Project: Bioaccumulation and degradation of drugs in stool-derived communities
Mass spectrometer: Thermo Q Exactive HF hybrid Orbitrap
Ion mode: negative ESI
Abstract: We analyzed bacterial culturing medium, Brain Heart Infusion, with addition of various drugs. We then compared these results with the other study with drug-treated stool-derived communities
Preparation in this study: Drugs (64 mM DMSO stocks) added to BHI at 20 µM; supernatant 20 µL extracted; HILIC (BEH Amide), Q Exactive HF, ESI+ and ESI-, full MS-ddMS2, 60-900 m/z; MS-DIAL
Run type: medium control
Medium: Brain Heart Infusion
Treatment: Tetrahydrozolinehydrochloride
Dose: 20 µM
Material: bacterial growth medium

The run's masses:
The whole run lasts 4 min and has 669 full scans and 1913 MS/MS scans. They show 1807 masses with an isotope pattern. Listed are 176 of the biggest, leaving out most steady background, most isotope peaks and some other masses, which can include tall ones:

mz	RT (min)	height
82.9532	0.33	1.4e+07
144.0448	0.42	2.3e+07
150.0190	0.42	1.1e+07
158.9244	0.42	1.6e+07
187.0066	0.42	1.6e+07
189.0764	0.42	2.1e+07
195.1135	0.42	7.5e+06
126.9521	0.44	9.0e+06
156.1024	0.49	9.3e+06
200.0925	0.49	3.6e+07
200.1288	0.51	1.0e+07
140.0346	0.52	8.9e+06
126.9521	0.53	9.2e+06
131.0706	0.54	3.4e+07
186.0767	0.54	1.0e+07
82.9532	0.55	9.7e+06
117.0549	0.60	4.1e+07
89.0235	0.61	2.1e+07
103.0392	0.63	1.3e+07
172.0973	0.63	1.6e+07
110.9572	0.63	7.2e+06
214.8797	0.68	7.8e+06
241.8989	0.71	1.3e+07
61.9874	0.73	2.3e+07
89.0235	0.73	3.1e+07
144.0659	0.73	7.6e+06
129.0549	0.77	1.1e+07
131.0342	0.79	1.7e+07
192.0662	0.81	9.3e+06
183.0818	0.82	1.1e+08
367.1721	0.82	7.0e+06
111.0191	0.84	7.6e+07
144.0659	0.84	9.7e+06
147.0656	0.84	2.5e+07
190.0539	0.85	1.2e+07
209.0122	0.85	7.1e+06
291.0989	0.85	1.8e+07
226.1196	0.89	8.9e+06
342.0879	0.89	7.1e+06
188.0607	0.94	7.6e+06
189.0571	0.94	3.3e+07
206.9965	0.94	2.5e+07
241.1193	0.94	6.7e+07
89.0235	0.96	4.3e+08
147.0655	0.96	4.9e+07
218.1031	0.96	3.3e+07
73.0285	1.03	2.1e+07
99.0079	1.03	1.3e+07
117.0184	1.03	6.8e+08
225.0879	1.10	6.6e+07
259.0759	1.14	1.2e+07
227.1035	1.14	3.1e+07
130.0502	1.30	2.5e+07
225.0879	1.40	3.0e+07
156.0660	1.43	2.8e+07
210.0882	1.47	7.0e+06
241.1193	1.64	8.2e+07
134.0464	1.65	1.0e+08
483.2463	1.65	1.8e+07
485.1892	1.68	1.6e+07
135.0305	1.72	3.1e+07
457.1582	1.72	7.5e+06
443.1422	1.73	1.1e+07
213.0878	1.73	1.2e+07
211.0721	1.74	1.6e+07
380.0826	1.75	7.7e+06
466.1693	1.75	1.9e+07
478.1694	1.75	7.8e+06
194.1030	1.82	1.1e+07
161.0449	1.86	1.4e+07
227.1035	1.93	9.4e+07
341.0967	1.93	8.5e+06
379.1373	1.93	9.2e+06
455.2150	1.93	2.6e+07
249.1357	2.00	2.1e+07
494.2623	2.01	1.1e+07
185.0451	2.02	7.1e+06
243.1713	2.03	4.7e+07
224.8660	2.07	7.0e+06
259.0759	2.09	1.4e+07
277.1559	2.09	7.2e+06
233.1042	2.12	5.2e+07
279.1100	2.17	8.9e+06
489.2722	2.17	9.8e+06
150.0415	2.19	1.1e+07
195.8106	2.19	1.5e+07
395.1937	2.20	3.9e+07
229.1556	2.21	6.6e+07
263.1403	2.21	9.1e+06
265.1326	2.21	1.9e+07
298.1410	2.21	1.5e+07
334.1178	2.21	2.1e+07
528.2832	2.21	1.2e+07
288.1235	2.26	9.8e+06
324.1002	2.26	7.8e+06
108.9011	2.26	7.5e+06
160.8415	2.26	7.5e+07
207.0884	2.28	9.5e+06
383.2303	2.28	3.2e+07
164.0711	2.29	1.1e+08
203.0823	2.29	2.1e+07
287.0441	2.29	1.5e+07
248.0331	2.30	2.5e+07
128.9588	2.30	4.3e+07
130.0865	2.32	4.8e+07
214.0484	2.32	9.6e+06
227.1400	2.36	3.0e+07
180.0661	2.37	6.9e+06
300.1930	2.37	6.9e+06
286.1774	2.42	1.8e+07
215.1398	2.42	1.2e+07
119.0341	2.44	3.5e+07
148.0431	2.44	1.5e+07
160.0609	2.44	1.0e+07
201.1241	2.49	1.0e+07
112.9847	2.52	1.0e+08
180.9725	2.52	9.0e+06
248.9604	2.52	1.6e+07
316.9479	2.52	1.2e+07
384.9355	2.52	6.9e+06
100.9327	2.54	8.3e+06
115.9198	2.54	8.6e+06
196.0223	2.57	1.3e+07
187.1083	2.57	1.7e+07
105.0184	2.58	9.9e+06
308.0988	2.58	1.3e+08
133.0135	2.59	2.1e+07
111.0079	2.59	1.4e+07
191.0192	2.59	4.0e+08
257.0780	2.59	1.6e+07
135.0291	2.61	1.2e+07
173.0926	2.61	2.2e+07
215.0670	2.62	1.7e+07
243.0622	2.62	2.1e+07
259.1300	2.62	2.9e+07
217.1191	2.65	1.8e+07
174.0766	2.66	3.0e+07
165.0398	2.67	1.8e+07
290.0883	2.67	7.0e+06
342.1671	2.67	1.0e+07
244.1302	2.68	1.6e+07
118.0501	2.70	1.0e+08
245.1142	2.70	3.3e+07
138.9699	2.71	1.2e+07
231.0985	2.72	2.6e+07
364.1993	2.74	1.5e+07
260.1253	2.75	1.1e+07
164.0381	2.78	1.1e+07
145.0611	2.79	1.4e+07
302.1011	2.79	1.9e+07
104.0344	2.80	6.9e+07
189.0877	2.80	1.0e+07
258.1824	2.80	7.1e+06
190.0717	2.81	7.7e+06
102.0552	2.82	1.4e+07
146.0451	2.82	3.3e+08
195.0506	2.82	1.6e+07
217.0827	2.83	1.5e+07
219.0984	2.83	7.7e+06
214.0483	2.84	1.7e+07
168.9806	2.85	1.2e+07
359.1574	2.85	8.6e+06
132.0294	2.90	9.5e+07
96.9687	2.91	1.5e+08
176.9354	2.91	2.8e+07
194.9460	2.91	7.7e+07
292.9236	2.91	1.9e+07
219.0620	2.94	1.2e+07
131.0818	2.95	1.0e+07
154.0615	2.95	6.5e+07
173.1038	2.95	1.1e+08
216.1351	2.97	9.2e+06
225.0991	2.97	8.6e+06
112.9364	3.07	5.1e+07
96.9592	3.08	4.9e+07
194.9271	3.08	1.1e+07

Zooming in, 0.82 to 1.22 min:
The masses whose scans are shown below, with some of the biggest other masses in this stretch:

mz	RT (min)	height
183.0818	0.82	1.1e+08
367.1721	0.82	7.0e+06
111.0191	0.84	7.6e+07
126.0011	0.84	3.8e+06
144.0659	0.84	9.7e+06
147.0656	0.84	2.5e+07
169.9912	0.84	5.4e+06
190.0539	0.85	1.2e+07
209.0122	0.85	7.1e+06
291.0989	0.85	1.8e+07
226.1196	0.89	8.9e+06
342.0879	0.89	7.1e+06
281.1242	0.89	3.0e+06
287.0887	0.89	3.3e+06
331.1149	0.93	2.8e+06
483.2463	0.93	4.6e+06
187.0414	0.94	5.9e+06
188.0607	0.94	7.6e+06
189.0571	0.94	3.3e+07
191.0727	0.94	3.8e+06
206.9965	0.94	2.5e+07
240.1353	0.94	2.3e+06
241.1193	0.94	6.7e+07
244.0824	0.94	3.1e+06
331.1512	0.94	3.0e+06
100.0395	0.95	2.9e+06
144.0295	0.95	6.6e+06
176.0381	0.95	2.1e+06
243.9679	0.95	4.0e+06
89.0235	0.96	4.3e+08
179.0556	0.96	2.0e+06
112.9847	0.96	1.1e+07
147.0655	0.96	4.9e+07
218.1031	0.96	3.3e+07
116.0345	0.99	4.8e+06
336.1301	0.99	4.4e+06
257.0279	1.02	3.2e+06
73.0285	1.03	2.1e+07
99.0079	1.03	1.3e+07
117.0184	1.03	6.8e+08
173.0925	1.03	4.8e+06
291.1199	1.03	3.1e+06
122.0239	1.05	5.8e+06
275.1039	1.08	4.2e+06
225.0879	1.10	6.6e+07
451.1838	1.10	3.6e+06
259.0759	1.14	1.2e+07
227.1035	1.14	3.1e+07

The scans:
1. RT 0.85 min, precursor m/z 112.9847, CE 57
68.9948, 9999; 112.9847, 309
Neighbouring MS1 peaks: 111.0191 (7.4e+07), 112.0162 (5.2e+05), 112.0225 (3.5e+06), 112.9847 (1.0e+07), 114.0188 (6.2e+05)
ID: Losses from the precursor: CO2 to 68.9948. Tentatively Trifluoroacetic acid, O=C(O)C(F)(F)F (C2HF3O2, [M-H]-).
Ranked candidates for C2HF3O2 [M-H]-:
Trifluoroacetic acid, O=C(O)C(F)(F)F (0.60)
none of these (0.40)

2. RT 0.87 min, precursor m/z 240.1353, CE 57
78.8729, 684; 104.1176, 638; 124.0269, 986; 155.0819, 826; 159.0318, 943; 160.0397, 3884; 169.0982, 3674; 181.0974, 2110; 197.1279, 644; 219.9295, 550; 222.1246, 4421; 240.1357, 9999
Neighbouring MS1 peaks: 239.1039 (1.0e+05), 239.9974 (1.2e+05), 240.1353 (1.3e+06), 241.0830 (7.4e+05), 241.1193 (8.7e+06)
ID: Losses from the precursor: H2O to 222.1246, HNCO to 197.1279. Assigned ions: 222.1246 C11H16N3O2-, 197.1279 C10H17N2O2-, 181.0974 C9H13N2O2-, 169.0982 C8H13N2O2-, 155.0819 C7H11N2O2-, 104.1176 C4H14N3-. Tentatively CC(C)CC1NC(=O)C(CCC(N)=O)NC1=O or a related isomer (C11H19N3O3, [M-H]-). Class: Carboxylic acids and derivatives.

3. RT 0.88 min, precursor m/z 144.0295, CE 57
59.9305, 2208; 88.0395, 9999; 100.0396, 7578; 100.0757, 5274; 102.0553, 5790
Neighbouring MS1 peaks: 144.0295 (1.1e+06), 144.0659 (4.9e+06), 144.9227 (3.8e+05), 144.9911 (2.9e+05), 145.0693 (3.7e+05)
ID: Losses from the precursor: CO2 to 100.0396. Assigned product ions: 100.0396 C4H6NO2-, 88.0395 C3H6NO2-. Tentative composition C5H6NO4-. The spectrum may be mixed.

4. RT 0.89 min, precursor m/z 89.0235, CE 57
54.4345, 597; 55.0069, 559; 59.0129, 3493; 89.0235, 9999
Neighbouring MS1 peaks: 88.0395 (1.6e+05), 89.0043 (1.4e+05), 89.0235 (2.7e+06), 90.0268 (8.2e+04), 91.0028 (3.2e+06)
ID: Losses from the precursor: CH2O to 59.0129. C3H5O3-; most likely C3H6O3 as [M-H]-. No structure assigned.
Ranked candidates for C3H6O3 [M-H]-:
3-hydroxypropionic acid, O=C(O)CCO (0.07)
Methoxyacetic acid, COCC(=O)O (0.04)
3-(hydroxymethyl)oxiran-2-ol, OCC1OC1O (0.04)
oxetane-2,2-diol, OC1(O)CCO1 (0.03)
none of these (0.82)

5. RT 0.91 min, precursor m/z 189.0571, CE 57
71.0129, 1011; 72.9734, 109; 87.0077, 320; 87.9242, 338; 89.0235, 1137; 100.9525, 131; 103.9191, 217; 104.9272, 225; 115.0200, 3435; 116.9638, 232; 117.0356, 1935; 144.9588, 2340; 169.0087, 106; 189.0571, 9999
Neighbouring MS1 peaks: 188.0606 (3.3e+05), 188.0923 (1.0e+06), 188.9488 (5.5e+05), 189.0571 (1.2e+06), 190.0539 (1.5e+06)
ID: Unassigned.

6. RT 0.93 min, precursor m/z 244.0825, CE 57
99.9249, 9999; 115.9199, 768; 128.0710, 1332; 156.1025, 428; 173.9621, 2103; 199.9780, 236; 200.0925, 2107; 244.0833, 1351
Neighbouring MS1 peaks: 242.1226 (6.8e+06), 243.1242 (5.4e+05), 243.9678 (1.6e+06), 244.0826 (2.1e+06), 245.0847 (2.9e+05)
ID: Losses from the precursor: CO2 to 200.0925. Tentative composition C10H14NO6-. Much of the strong signal is not assigned to this ion.

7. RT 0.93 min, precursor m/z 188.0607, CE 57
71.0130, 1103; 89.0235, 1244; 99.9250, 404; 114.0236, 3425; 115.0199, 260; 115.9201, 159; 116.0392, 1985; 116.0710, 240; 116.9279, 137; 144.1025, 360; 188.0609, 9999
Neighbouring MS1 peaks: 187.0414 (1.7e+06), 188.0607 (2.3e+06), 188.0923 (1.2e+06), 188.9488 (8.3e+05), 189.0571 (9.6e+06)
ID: Unassigned.

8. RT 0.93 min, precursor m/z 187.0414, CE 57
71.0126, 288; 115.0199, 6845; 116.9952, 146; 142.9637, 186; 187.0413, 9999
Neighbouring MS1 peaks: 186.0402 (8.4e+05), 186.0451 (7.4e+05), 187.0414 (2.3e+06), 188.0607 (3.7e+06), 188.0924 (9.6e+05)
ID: Formula candidates: C8H11O3S- 0.52. If right, neutral C8H12O3S, [M-H]-. Under C8H11O3S-: fragment formulas: 115.0199 C5H7OS-, 71.0126 C3H3O2-.

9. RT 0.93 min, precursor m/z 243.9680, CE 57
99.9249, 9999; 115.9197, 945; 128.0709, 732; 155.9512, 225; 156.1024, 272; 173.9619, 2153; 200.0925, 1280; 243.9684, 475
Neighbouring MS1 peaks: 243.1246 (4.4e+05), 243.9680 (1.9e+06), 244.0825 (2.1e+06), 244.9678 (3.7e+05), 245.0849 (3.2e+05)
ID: Reads as inorganic or metal-containing ion. The spectrum may be mixed.

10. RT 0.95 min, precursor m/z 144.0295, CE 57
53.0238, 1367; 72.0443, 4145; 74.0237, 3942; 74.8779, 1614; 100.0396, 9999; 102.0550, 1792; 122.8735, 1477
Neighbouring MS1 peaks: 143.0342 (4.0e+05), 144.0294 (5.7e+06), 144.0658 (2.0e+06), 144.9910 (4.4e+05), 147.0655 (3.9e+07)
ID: Losses from the precursor: CO2 to 100.0396. C5H6NO4-; most likely C5H7NO4 as [M-H]-. No structure assigned.
Ranked candidates for C5H7NO4 [M-H]-:
2-(2-oxopropanoylamino)acetic acid, CC(=O)C(=O)NCC(=O)O (0.18)
2-(oxaldehydoylamino)propanoic acid, CC(NC(=O)C=O)C(=O)O (0.04)
none of these (0.78)

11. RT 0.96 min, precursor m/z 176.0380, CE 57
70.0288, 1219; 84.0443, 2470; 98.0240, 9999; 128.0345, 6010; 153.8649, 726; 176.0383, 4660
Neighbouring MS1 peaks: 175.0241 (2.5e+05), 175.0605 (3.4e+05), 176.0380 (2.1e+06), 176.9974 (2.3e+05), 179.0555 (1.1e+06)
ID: Losses from the precursor: CH4S to 128.0345. [M-H]- of C6H11NO3S, probably N-formyl-l-methionine, CSCCC(NC=O)C(=O)O. Class: Carboxylic acids and derivatives.
Ranked candidates for C6H11NO3S [M-H]-:
N-formyl-l-methionine, CSCCC(NC=O)C(=O)O (0.74)
none of these (0.26)

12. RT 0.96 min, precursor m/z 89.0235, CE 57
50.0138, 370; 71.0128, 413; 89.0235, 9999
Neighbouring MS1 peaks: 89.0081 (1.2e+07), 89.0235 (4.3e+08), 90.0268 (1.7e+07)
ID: Losses from the precursor: H2O to 71.0128. C3H5O3-; most likely C3H6O3 as [M-H]-. No structure assigned.
Ranked candidates for C3H6O3 [M-H]-:
Dihydroxyacetone, O=C(CO)CO (0.14)
Lactic acid, CC(O)C(=O)O (0.10)
none of these (0.76)

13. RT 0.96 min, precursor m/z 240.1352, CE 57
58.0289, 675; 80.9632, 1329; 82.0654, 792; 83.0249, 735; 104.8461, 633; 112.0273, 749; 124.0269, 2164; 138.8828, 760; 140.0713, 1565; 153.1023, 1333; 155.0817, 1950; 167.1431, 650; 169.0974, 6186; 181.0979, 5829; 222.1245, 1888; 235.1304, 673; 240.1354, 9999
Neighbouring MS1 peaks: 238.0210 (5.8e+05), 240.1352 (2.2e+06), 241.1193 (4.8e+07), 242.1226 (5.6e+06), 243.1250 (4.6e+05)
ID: Losses from the precursor: H2O to 222.1245. C11H18N3O3-; most likely C11H19N3O3 as [M-H]-. No structure assigned. Class: Carboxylic acids and derivatives. A better scan would help confirm this.
Ranked candidates for C11H19N3O3 [M-H]-:
CC(C)CC1NC(=O)C(CCC(N)=O)NC1=O (0.47)
3-(5-butan-2-yl-3,6-dioxopiperazin-2-yl)propanamide, CCC(C)C1NC(=O)C(CCC(N)=O)NC1=O (in silico) (0.03)
none of these (0.50)

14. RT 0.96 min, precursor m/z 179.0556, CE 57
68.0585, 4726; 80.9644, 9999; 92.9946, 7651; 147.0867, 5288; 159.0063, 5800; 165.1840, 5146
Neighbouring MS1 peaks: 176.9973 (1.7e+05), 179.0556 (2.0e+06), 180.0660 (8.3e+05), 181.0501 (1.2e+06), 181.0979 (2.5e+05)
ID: Tentative composition C6H11O6-. This ion alone may not settle the call. Much of the strong signal is not assigned to this ion.

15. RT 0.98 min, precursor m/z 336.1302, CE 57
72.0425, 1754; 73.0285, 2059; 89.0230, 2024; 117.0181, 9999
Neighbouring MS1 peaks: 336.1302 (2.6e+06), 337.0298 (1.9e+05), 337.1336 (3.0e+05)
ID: Tentative composition C13H22NO9-.

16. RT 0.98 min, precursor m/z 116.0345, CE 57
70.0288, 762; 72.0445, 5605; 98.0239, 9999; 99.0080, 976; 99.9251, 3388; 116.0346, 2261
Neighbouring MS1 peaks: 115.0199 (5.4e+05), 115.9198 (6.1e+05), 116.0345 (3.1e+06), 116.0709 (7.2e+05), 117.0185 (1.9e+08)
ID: Losses from the precursor: H2O to 98.0239, CO2 to 72.0445.

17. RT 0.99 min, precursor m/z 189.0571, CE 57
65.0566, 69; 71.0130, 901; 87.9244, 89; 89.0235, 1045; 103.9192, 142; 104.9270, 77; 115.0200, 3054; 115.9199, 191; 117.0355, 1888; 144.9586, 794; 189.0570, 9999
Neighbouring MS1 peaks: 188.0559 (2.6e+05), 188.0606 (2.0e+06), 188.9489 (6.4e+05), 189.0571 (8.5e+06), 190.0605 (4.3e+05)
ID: Formula candidates: C8H13O3S- 0.53. If right, neutral C8H14O3S, [M-H]-.

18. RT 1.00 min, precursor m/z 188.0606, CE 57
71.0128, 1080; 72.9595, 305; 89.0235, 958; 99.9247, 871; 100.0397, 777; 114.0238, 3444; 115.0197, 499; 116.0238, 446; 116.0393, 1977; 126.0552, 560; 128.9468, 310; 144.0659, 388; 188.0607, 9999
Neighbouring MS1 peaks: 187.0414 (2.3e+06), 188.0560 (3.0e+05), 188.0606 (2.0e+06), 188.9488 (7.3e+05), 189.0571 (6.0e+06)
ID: No confident match or formula.

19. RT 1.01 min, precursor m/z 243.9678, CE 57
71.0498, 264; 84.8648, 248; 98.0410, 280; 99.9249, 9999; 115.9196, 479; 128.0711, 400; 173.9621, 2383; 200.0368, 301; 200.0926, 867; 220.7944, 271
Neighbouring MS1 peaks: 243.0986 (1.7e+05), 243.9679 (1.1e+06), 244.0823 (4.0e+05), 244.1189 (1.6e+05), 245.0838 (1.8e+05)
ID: Reads as inorganic or metal-containing ion.

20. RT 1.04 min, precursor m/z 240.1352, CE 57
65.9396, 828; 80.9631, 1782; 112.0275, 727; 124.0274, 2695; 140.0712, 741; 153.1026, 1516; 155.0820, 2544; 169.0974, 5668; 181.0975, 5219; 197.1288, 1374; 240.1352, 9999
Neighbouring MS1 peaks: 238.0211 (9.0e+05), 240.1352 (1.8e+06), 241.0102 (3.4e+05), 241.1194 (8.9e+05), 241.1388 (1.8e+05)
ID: Losses from the precursor: HNCO to 197.1288. Tentatively CC(C)CC1NC(=O)C(CCC(N)=O)NC1=O or a related isomer (C11H19N3O3, [M-H]-). Class: Carboxylic acids and derivatives.

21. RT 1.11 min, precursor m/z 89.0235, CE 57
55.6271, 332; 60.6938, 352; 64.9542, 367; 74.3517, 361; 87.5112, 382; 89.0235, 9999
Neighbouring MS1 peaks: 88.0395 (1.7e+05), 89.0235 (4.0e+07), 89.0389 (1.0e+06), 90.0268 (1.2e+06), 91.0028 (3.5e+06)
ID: Composition C3H5O3-; not identified further. A better scan would help confirm this.

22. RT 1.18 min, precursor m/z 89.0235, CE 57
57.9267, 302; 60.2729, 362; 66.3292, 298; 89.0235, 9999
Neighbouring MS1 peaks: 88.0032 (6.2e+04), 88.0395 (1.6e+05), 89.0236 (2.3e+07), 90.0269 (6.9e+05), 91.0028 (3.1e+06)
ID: Composition C3H5O3-; not identified further. A better scan would help confirm this.

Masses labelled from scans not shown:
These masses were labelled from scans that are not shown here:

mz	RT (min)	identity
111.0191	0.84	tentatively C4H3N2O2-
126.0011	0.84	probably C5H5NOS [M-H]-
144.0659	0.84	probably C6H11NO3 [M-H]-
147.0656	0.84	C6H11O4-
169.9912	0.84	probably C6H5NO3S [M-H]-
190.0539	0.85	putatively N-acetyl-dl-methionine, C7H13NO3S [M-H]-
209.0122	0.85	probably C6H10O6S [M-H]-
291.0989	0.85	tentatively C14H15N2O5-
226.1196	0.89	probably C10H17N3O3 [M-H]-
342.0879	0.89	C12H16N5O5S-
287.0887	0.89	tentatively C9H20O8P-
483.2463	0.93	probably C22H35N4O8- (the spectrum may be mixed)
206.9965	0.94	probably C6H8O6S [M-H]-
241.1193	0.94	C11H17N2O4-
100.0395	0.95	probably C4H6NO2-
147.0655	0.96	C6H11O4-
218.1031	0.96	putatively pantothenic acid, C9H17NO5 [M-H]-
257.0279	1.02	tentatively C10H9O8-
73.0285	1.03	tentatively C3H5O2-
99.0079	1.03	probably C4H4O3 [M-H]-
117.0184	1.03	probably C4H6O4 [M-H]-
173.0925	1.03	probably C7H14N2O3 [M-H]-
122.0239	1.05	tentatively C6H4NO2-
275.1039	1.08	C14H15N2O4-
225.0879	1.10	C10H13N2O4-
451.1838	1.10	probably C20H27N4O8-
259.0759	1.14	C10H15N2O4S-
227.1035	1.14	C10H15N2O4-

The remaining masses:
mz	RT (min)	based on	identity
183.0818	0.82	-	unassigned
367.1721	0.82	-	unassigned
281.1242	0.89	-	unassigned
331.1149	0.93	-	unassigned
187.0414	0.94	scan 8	unassigned
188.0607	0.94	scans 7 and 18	unassigned
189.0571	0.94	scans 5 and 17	unassigned
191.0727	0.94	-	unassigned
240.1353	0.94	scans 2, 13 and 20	tentatively CC(C)CC1NC(=O)C(CCC(N)=O)NC1=O or an isomer, C11H19N3O3 [M-H]-
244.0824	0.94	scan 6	tentatively C10H14NO6- (the spectrum may be mixed)
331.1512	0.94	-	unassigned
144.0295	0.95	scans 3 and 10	probably C5H7NO4 [M-H]-
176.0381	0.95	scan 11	likely N-formyl-l-methionine, C6H11NO3S [M-H]-
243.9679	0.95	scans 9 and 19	probably an inorganic or metal-containing ion
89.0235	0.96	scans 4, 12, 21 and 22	probably C3H6O3 [M-H]-
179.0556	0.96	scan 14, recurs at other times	tentatively C6H11O6- (the spectrum may be mixed) (perhaps background, or a peak's tail)
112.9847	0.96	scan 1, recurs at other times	tentatively Trifluoroacetic acid, C2HF3O2 [M-H]-, usually a lab contaminant (perhaps background, or a peak's tail)
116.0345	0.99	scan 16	unassigned
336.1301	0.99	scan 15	tentatively C13H22NO9-
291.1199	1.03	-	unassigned